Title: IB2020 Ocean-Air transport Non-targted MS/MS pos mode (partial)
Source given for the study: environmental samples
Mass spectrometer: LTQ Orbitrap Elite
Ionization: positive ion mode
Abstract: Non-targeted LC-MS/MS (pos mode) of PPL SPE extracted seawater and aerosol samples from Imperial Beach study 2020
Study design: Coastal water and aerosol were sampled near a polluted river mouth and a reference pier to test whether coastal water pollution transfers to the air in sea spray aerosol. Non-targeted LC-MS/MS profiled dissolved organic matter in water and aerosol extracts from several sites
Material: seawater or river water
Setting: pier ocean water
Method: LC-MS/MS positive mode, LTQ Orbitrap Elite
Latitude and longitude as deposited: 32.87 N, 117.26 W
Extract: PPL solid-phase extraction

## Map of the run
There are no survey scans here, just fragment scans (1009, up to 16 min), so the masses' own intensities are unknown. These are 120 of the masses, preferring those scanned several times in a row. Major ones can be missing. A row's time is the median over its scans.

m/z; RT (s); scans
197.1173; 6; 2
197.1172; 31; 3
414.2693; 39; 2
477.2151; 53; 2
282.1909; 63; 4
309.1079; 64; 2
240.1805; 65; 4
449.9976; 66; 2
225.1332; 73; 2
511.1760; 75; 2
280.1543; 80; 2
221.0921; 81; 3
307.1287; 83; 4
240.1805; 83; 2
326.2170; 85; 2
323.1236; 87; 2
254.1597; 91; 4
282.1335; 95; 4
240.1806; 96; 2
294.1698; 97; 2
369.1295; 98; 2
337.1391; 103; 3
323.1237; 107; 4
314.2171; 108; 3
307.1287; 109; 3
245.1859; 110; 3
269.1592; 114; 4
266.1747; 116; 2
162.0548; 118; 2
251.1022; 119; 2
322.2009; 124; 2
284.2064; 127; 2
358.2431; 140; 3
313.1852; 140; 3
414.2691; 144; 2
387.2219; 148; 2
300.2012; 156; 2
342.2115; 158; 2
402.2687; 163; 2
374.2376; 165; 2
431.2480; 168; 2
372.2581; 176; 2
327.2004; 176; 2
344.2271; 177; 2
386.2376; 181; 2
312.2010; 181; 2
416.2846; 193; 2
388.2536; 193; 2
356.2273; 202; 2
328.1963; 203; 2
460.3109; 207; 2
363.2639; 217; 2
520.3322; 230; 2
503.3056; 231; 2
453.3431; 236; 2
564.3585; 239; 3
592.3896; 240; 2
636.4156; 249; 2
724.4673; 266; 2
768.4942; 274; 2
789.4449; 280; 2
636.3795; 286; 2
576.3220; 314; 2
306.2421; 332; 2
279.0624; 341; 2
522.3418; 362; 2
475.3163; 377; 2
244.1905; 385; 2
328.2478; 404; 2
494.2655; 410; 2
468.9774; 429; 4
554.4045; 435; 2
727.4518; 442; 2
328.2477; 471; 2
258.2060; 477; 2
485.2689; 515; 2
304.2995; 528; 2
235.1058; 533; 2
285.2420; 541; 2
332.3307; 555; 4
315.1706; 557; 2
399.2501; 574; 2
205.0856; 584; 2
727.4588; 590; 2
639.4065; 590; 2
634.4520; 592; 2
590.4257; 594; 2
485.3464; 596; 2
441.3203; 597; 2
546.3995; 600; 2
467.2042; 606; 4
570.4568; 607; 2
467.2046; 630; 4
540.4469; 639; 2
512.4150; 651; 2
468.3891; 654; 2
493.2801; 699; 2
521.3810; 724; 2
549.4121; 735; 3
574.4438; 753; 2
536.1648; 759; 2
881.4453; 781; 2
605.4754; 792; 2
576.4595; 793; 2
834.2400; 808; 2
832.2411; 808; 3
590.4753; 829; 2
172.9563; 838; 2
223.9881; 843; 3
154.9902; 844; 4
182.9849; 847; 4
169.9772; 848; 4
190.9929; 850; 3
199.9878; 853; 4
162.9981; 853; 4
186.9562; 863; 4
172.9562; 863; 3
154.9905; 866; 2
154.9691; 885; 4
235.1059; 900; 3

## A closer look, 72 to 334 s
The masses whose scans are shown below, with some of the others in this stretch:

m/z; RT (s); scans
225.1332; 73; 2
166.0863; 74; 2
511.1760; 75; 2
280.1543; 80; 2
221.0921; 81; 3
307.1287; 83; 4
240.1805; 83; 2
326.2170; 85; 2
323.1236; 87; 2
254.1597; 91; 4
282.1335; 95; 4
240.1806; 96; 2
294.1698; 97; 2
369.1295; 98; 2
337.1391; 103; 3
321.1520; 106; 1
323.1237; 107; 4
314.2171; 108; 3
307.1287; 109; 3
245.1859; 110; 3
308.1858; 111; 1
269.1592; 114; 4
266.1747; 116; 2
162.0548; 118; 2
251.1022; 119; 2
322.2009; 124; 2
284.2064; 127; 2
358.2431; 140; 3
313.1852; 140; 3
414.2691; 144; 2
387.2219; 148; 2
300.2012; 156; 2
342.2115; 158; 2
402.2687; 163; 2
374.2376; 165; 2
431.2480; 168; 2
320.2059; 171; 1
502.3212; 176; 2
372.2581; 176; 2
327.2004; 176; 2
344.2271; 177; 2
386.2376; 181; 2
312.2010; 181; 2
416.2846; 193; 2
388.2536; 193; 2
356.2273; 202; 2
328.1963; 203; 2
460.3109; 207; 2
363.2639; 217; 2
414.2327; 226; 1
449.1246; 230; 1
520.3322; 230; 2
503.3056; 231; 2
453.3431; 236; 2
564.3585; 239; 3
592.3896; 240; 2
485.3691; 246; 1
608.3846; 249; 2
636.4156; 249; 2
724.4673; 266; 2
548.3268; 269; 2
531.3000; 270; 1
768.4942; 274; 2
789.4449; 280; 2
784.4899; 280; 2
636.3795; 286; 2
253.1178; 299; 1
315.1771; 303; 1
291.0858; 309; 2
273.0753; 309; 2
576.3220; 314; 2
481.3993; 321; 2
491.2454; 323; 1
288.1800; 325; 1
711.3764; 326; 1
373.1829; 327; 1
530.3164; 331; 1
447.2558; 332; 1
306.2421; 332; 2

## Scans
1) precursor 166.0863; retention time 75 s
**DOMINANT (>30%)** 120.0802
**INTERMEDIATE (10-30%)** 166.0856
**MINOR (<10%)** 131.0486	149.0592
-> [M+H]+, C9H11NO2, NC(Cc1ccccc1)C(=O)O, Phenylalanine [level 2].
Assigned peaks: 166.0856 = precursor; 149.0592 = C9H9O2+; 131.0486 = C9H7O+; 120.0802 = C8H10N+

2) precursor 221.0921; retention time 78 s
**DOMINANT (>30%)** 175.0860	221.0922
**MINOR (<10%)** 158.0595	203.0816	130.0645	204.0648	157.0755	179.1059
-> The ion is C11H13N2O3+. Class: Indoles and derivatives.
Assigned peaks: 221.0922 = precursor; 204.0648 = C11H10NO3+; 175.0860 = C10H11N2O+; 158.0595 = C10H8NO+; 130.0645 = C9H8N+

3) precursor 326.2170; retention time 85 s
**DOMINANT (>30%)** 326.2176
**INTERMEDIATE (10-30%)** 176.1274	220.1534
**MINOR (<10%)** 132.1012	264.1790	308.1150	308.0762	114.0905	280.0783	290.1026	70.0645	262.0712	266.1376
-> Ion C14H32NO7+, likely [M+H]+ of C14H31NO7; structure open.
Chance of each structure for C14H31NO7 [M+H]+: OCCOCCOCCNCCOCCOCCOCCO: 41%; OCCOCCOCCN(CCOCCO)CCOCCO: 21%; 2-[bis[2-[2-(2-hydroxyethoxy)ethoxy]ethyl]amino]ethanol, OCCOCCOCCN(CCO)CCOCCOCCO: 12%; OCCOCCNCCOCCOCCOCCOCCO: 4%; OCCOCCOCCOCCN(CCO)CCOCCO: 4%; not listed: 18%
Assigned peaks: 326.2176 = precursor; 264.1790 = C12H26NO5+; 220.1534 = C10H22NO4+; 176.1274 = C8H18NO3+; 132.1012 = C6H14NO2+; 114.0905 = C6H12NO+; 70.0645 = C4H8N+

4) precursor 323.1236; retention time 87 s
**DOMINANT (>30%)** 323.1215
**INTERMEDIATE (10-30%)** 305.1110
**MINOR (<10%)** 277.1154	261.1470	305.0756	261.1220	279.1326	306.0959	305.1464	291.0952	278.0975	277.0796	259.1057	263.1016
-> The ion is C15H19N2O6+.
Assigned peaks: 323.1215 = precursor; 306.0959 = C15H16NO6+; 305.1110 = C15H17N2O5+; 291.0952 = C14H15N2O5+; 279.1326 = C14H19N2O4+; 277.0796 = C13H13N2O5+; 263.1016 = C13H15N2O4+; 261.1220 = C14H17N2O3+; 259.1057 = C14H15N2O3+

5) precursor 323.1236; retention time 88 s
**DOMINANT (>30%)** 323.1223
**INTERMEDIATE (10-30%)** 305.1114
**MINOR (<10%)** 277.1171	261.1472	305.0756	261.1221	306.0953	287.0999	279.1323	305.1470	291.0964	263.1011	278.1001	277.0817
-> The ion is C15H19N2O6+.
Assigned peaks: 323.1223 = precursor; 306.0953 = C15H16NO6+; 305.1114 = C15H17N2O5+; 291.0964 = C14H15N2O5+; 279.1323 = C14H19N2O4+; 278.1001 = C14H16NO5+; 277.1171 = C14H17N2O4+; 263.1011 = C13H15N2O4+; 261.1221 = C14H17N2O3+

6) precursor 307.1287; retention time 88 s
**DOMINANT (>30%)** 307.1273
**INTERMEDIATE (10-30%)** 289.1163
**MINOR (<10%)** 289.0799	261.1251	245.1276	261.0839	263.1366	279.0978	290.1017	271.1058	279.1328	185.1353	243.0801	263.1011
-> The ion is C15H19N2O5+.
Assigned peaks: 307.1273 = precursor; 290.1017 = C15H16NO5+; 289.1163 = C15H17N2O4+; 279.1328 = C14H19N2O4+; 271.1058 = C15H15N2O3+; 263.1011 = C13H15N2O4+; 245.1276 = C14H17N2O2+

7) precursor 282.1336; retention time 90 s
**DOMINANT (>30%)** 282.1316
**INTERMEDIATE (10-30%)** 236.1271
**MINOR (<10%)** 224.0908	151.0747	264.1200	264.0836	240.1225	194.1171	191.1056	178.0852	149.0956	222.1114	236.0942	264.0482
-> Ion C14H20NO5+, likely [M+H]+ of C14H19NO5; structure open. Class: Carboxylic acids and derivatives.
Assigned peaks: 282.1316 = precursor; 240.1225 = C12H18NO4+; 236.1271 = C13H18NO3+; 224.0908 = C11H14NO4+; 222.1114 = C12H16NO3+; 194.1171 = C11H16NO2+; 191.1056 = C12H15O2+; 178.0852 = C10H12NO2+; 151.0747 = C9H11O2+; 149.0956 = C10H13O+

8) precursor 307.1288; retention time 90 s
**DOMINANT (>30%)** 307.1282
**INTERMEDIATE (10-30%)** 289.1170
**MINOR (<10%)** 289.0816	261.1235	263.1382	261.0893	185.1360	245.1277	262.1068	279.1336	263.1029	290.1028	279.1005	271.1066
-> The ion is C15H19N2O5+.
Assigned peaks: 307.1282 = precursor; 289.1170 = C15H17N2O4+; 271.1066 = C15H15N2O3+; 263.1382 = C14H19N2O3+; 262.1068 = C14H16NO4+; 245.1277 = C14H17N2O2+

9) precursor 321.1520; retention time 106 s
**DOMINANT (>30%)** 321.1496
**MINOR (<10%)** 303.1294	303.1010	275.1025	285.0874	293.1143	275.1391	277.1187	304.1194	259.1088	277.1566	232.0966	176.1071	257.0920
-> The ion is C12H26NaO8+. This ion alone may not settle the call.

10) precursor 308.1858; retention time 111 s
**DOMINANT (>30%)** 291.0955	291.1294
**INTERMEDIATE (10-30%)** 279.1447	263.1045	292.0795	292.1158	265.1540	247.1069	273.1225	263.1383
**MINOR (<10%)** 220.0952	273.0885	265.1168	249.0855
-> Reads as metal adduct ion.

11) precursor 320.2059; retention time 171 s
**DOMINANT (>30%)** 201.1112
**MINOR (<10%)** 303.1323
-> Ranked ion formulas (unconfirmed): C15H30NO6+, score 0.38. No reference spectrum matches.

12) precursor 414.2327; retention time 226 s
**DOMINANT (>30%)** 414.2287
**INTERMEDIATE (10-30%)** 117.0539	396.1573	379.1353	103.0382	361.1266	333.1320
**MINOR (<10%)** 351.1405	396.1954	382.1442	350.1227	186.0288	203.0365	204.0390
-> Fragments with one fitting formula: 117.0539 C5H9O3+, 103.0382 C4H7O3+. Formula: undetermined. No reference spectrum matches.

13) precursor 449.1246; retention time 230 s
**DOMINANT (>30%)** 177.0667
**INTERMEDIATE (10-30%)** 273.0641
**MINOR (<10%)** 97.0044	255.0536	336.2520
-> [M+H]+ of C15H31O9P3; best candidate, uncertain: CCC1(COP(C)(=O)OCC2(CC)COP(C)(=O)OC2)COP(C)(=O)OC1. Class: Organic phosphonic acids and derivatives.
Chance of each structure for C15H31O9P3 [M+H]+: CCC1(COP(C)(=O)OCC2(CC)COP(C)(=O)OC2)COP(C)(=O)OC1: 67%; not listed: 33%
Assigned peaks: 273.0641 = C8H19O6P2+; 177.0667 = C7H14O3P+

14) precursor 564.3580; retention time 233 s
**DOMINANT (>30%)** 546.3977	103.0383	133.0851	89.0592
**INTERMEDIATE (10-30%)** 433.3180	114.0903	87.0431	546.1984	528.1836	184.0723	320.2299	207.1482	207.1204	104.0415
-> Best ion formula, uncertain: C24H54NO13+.

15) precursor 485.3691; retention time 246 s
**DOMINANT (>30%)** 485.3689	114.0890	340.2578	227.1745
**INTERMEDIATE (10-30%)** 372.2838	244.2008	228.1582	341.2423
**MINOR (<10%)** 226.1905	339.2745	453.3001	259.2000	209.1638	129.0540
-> Ion C25H49N4O5+, likely [M+H]+ of C25H48N4O5; structure open.
Assigned peaks: 485.3689 = precursor; 372.2838 = C19H38N3O4+; 341.2423 = C18H33N2O4+; 340.2578 = C18H34N3O3+; 339.2745 = C18H35N4O2+; 259.2000 = C13H27N2O3+; 244.2008 = C12H26N3O2+; 228.1582 = C12H22NO3+; 227.1745 = C12H23N2O2+; 226.1905 = C12H24N3O+; 209.1638 = C12H21N2O+; 129.0540 = C6H9O3+

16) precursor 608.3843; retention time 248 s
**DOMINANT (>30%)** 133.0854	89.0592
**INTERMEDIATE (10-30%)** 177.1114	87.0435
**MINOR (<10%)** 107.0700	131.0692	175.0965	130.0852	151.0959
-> Best structure, with high confidence: HO-PEG13-OH, OCCOCCOCCOCCOCCOCCOCCOCCOCCOCCOCCOCCOCCO (C26H54O14, [M+NH4]+). Class: Organooxygen compounds.
Chance of each structure for C26H54O14 [M+NH4]+: HO-PEG13-OH, OCCOCCOCCOCCOCCOCCOCCOCCOCCOCCOCCOCCOCCO: 96%; not listed: 4%
Assigned peaks: 177.1114 = C8H17O4+ from *CCOCCOCCOCCO; 133.0854 = C6H13O3+ from *CCOCCOCCO; 131.0692 = C6H11O3+; 107.0700 = C4H11O3+ from *OCCOCCO; 89.0592 = C4H9O2+ from *CCOCCO; 87.0435 = C4H7O2+

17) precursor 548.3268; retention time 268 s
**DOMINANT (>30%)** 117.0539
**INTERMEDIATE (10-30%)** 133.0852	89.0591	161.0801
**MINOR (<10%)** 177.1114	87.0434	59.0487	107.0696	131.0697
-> Likely COC(=O)COCCOCCOCCOCCOCCOCCOCCOCCOCCOCCO (C23H46O13, [M+NH4]+). Class: Carboxylic acids and derivatives.
Chance of each structure for C23H46O13 [M+NH4]+: COC(=O)COCCOCCOCCOCCOCCOCCOCCOCCOCCOCCO: 73%; O=C(O)CCOCCOCCOCCOCCOCCOCCOCCOCCOCCOCCO: 4%; not listed: 23%
Assigned peaks: 177.1114 = C8H17O4+ from *CCOCCOCCOCCO; 161.0801 = C7H13O4+; 133.0852 = C6H13O3+ from *CCOCCOCCO; 117.0539 = C5H9O3+; 89.0591 = C4H9O2+ from *CCOCCO; 87.0434 = C4H7O2+

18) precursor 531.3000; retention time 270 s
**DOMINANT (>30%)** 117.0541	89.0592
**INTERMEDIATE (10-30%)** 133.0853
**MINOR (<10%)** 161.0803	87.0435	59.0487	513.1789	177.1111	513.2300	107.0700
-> Appears at about the same time as scan 17, and the two masses fit one molecule, C23H46O13, as [M+NH4]+ there and [M+H]+ here. [M+H]+ of C23H46O13; best candidate, uncertain: COC(=O)COCCOCCOCCOCCOCCOCCOCCOCCOCCOCCO.
Chance of each structure for C23H46O13 [M+H]+: COC(=O)COCCOCCOCCOCCOCCOCCOCCOCCOCCOCCO: 67%; O=C(O)CCOCCOCCOCCOCCOCCOCCOCCOCCOCCOCCO: 3%; not listed: 30%
Assigned peaks: 161.0803 = C7H13O4+; 133.0853 = C6H13O3+; 117.0541 = C5H9O3+; 89.0592 = C4H9O2+; 87.0435 = C4H7O2+; 59.0487 = C3H7O+

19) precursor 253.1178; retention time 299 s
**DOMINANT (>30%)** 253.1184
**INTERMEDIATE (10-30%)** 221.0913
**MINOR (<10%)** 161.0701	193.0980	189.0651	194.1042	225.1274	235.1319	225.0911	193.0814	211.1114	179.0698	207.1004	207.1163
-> Ion C12H17N2O4+, likely [M+H]+ of C12H16N2O4; structure open.
Chance of each structure for C12H16N2O4 [M+H]+: methyl 3-[5-(3-methoxy-3-oxopropyl)pyrazin-2-yl]propanoate, COC(=O)CCc1cnc(CCC(=O)OC)cn1: 11%; COC(=O)Nc1cc(C)c(NC(=O)OC)cc1C (in silico): 3%; not listed: 86%
Assigned peaks: 253.1184 = precursor; 221.0913 = C11H13N2O3+; 189.0651 = C10H9N2O2+; 179.0698 = C10H11O3+; 161.0701 = C9H9N2O+

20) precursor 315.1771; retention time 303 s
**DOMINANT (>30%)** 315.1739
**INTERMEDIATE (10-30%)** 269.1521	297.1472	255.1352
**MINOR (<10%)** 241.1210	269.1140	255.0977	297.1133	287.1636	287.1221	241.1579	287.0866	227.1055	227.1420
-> Probably not a sample metabolite as such: calcium adduct ion, CaC14H31N2OS+.

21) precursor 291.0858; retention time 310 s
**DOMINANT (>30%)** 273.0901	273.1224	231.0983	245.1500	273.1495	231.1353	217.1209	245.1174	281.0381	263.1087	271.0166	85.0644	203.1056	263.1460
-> Best ion formula, uncertain: C15H15O6+.

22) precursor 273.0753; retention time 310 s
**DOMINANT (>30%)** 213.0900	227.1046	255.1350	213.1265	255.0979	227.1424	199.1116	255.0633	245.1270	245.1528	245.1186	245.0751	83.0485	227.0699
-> Neutral losses: H2O to 255.0633, CH2O2 to 227.0699. Fragments with one fitting formula: 83.0485 C5H7O+. Formula: undetermined. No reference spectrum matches.

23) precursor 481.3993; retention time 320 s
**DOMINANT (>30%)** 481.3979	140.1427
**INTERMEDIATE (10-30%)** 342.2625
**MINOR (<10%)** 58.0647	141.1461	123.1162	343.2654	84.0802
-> Ion C28H53N2O4+, likely [M+H]+ of C28H52N2O4; structure open. Class: Fatty Acyls.
Assigned peaks: 481.3979 = precursor; 342.2625 = C19H36NO4+; 140.1427 = C9H18N+; 123.1162 = C9H15+; 58.0647 = C3H8N+

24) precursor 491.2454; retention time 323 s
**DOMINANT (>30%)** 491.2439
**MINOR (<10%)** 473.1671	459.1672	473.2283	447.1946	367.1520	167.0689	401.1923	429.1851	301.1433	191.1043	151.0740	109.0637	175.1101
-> The ion is C21H40NaO11+. This ion alone may not settle the call.

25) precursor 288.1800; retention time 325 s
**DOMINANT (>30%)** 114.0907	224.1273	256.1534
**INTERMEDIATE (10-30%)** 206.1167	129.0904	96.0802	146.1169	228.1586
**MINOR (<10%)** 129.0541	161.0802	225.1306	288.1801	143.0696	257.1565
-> Ion C14H26NO5+, likely [M+H]+ of C14H25NO5; structure open.
Chance of each structure for C14H25NO5 [M+H]+: COC(=O)CCCCCNC(=O)CCCCCC(=O)O (in silico): 10%; COC(=O)CCCCCNC(=O)CCCCC(=O)OC (in silico): 5%; not listed: 85%
Assigned peaks: 288.1801 = precursor; 256.1534 = C13H22NO4+; 228.1586 = C12H22NO3+; 224.1273 = C12H18NO3+; 206.1167 = C12H16NO2+; 161.0802 = C7H13O4+; 146.1169 = C7H16NO2+; 143.0696 = C7H11O3+; 129.0904 = C7H13O2+; 129.0541 = C6H9O3+; 114.0907 = C6H12NO+; 96.0802 = C6H10N+

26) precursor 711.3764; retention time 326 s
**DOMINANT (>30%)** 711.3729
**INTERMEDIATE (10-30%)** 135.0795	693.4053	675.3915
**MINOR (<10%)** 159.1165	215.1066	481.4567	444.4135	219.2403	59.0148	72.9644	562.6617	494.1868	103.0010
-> Fragments with one fitting formula: 159.1165 C12H15+, 135.0795 C9H11O+. Formula: undetermined. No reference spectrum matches.

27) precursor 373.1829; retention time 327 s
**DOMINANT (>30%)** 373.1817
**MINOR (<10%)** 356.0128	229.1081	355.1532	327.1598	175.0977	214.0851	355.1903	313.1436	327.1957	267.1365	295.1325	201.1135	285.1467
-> Reads as metal adduct ion.

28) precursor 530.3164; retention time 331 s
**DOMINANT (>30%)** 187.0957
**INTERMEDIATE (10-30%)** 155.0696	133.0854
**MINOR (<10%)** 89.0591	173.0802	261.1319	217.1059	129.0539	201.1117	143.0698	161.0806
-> Ion C23H48NO12+, likely [M+NH4]+ of C23H44O12; structure open.
Assigned peaks: 261.1319 = C12H21O6+; 217.1059 = C10H17O5+; 187.0957 = C9H15O4+; 173.0802 = C8H13O4+; 155.0696 = C8H11O3+; 133.0854 = C6H13O3+; 129.0539 = C6H9O3+; 89.0591 = C4H9O2+

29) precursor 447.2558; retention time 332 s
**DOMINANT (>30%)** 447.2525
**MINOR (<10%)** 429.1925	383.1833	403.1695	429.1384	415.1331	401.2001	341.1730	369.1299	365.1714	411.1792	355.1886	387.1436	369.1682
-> The ion is C20H40NaO9+. This ion alone may not settle the call.

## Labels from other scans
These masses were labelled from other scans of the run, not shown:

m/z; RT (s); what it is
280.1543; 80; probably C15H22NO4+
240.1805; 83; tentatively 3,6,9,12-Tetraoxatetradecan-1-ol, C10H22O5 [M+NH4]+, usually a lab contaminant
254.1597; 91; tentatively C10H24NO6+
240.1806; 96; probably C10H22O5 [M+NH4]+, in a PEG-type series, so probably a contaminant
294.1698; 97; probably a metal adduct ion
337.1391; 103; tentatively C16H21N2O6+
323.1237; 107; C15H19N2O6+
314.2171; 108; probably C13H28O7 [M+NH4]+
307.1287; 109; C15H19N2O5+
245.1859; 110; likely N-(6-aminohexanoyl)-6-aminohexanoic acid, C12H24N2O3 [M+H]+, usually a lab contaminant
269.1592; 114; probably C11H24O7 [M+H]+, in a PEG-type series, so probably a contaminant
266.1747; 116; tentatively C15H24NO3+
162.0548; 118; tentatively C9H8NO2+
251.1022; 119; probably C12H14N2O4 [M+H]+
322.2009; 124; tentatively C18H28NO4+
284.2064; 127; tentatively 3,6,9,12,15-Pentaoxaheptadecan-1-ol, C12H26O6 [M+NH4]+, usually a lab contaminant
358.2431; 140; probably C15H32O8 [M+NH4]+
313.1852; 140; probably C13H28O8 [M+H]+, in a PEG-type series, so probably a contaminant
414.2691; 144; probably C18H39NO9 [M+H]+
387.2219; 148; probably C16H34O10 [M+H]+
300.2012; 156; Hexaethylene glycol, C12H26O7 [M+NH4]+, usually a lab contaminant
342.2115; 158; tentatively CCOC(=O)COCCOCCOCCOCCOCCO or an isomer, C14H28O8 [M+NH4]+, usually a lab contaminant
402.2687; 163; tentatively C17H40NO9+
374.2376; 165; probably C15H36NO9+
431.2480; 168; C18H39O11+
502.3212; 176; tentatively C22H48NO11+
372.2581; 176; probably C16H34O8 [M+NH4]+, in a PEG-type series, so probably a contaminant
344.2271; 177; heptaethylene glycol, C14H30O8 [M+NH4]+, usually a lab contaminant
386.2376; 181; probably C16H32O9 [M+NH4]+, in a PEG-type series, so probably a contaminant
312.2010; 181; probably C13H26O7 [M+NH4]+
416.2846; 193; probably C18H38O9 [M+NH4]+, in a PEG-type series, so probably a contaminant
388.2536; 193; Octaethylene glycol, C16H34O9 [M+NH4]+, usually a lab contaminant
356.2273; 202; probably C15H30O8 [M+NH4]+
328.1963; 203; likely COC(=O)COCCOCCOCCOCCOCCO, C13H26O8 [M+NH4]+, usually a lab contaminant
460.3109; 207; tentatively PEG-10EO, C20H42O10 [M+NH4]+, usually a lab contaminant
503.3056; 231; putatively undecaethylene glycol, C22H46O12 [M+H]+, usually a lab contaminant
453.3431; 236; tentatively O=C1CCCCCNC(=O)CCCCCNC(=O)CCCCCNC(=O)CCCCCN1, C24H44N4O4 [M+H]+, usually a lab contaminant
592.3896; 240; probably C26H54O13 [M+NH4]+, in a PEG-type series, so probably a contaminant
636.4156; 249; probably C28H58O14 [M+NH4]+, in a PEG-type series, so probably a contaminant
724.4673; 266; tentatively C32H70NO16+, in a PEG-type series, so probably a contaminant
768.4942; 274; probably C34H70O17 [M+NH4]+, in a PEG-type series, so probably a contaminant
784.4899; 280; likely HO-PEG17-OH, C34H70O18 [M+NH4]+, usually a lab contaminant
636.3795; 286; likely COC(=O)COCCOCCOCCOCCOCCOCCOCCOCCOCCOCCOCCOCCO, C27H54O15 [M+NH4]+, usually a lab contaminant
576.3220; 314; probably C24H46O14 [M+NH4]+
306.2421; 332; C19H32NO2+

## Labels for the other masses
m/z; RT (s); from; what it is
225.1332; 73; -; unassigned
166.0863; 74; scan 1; putatively Phenylalanine, C9H11NO2 [M+H]+
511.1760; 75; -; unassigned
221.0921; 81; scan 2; C11H13N2O3+
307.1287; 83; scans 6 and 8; C15H19N2O5+
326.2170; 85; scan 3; probably C14H31NO7 [M+H]+, in a PEG-type series, so probably a contaminant
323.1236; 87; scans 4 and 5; C15H19N2O6+
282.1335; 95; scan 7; probably C14H19NO5 [M+H]+
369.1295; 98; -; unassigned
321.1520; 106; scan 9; probably C12H26NaO8+
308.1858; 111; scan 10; probably a metal adduct ion
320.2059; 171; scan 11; unassigned
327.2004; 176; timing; probably [M+H]+ of the molecule that gives 344.2271 (heptaethylene glycol), usually a lab contaminant
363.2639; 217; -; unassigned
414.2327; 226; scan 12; unassigned
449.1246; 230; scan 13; tentatively CCC1(COP(C)(=O)OCC2(CC)COP(C)(=O)OC2)COP(C)(=O)OC1, C15H31O9P3 [M+H]+, usually a lab contaminant
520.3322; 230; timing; probably [M+NH4]+ of the molecule that gives 503.3056 (putatively undecaethylene glycol), usually a lab contaminant
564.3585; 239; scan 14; tentatively C24H54NO13+, in a PEG-type series, so probably a contaminant
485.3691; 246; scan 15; probably C25H48N4O5 [M+H]+
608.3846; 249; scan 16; HO-PEG13-OH, C26H54O14 [M+NH4]+, usually a lab contaminant
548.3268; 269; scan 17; likely COC(=O)COCCOCCOCCOCCOCCOCCOCCOCCOCCOCCO, C23H46O13 [M+NH4]+, usually a lab contaminant
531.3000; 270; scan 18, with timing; probably [M+H]+ of the molecule that gives 548.3268 (likely COC(=O)COCCOCCOCCOCCOCCOCCOCCOCCOCCOCCO), usually a lab contaminant
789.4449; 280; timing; probably [M+Na]+ of the molecule that gives 784.4899 (likely HO-PEG17-OH), usually a lab contaminant
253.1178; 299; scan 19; probably C12H16N2O4 [M+H]+
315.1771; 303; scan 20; probably a calcium adduct ion
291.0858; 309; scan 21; tentatively C15H15O6+
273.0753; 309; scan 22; unassigned
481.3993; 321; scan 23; probably C28H52N2O4 [M+H]+
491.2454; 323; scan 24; probably C21H40NaO11+
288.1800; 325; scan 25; probably C14H25NO5 [M+H]+
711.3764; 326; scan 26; unassigned
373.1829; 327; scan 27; probably a metal adduct ion
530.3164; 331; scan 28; probably C23H44O12 [M+NH4]+
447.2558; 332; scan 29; probably C20H40NaO9+

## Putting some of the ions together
- At 177 s, 2 masses probably come from one molecule, heptaethylene glycol (C14H30O8), usually a lab contaminant: 344.2271 [M+NH4]+ and 327.2004 [M+H]+.
- At 231 s, 2 masses probably come from one molecule, putatively undecaethylene glycol (C22H46O12), usually a lab contaminant: 503.3056 [M+H]+ and 520.3322 [M+NH4]+.
- At 269 s, 2 masses probably come from one molecule, likely COC(=O)COCCOCCOCCOCCOCCOCCOCCOCCOCCOCCO (C23H46O13), usually a lab contaminant: 548.3268 [M+NH4]+ and 531.3000 [M+H]+.
- At 280 s, 2 masses probably come from one molecule, likely HO-PEG17-OH (C34H70O18), usually a lab contaminant: 784.4899 [M+NH4]+ and 789.4449 [M+Na]+.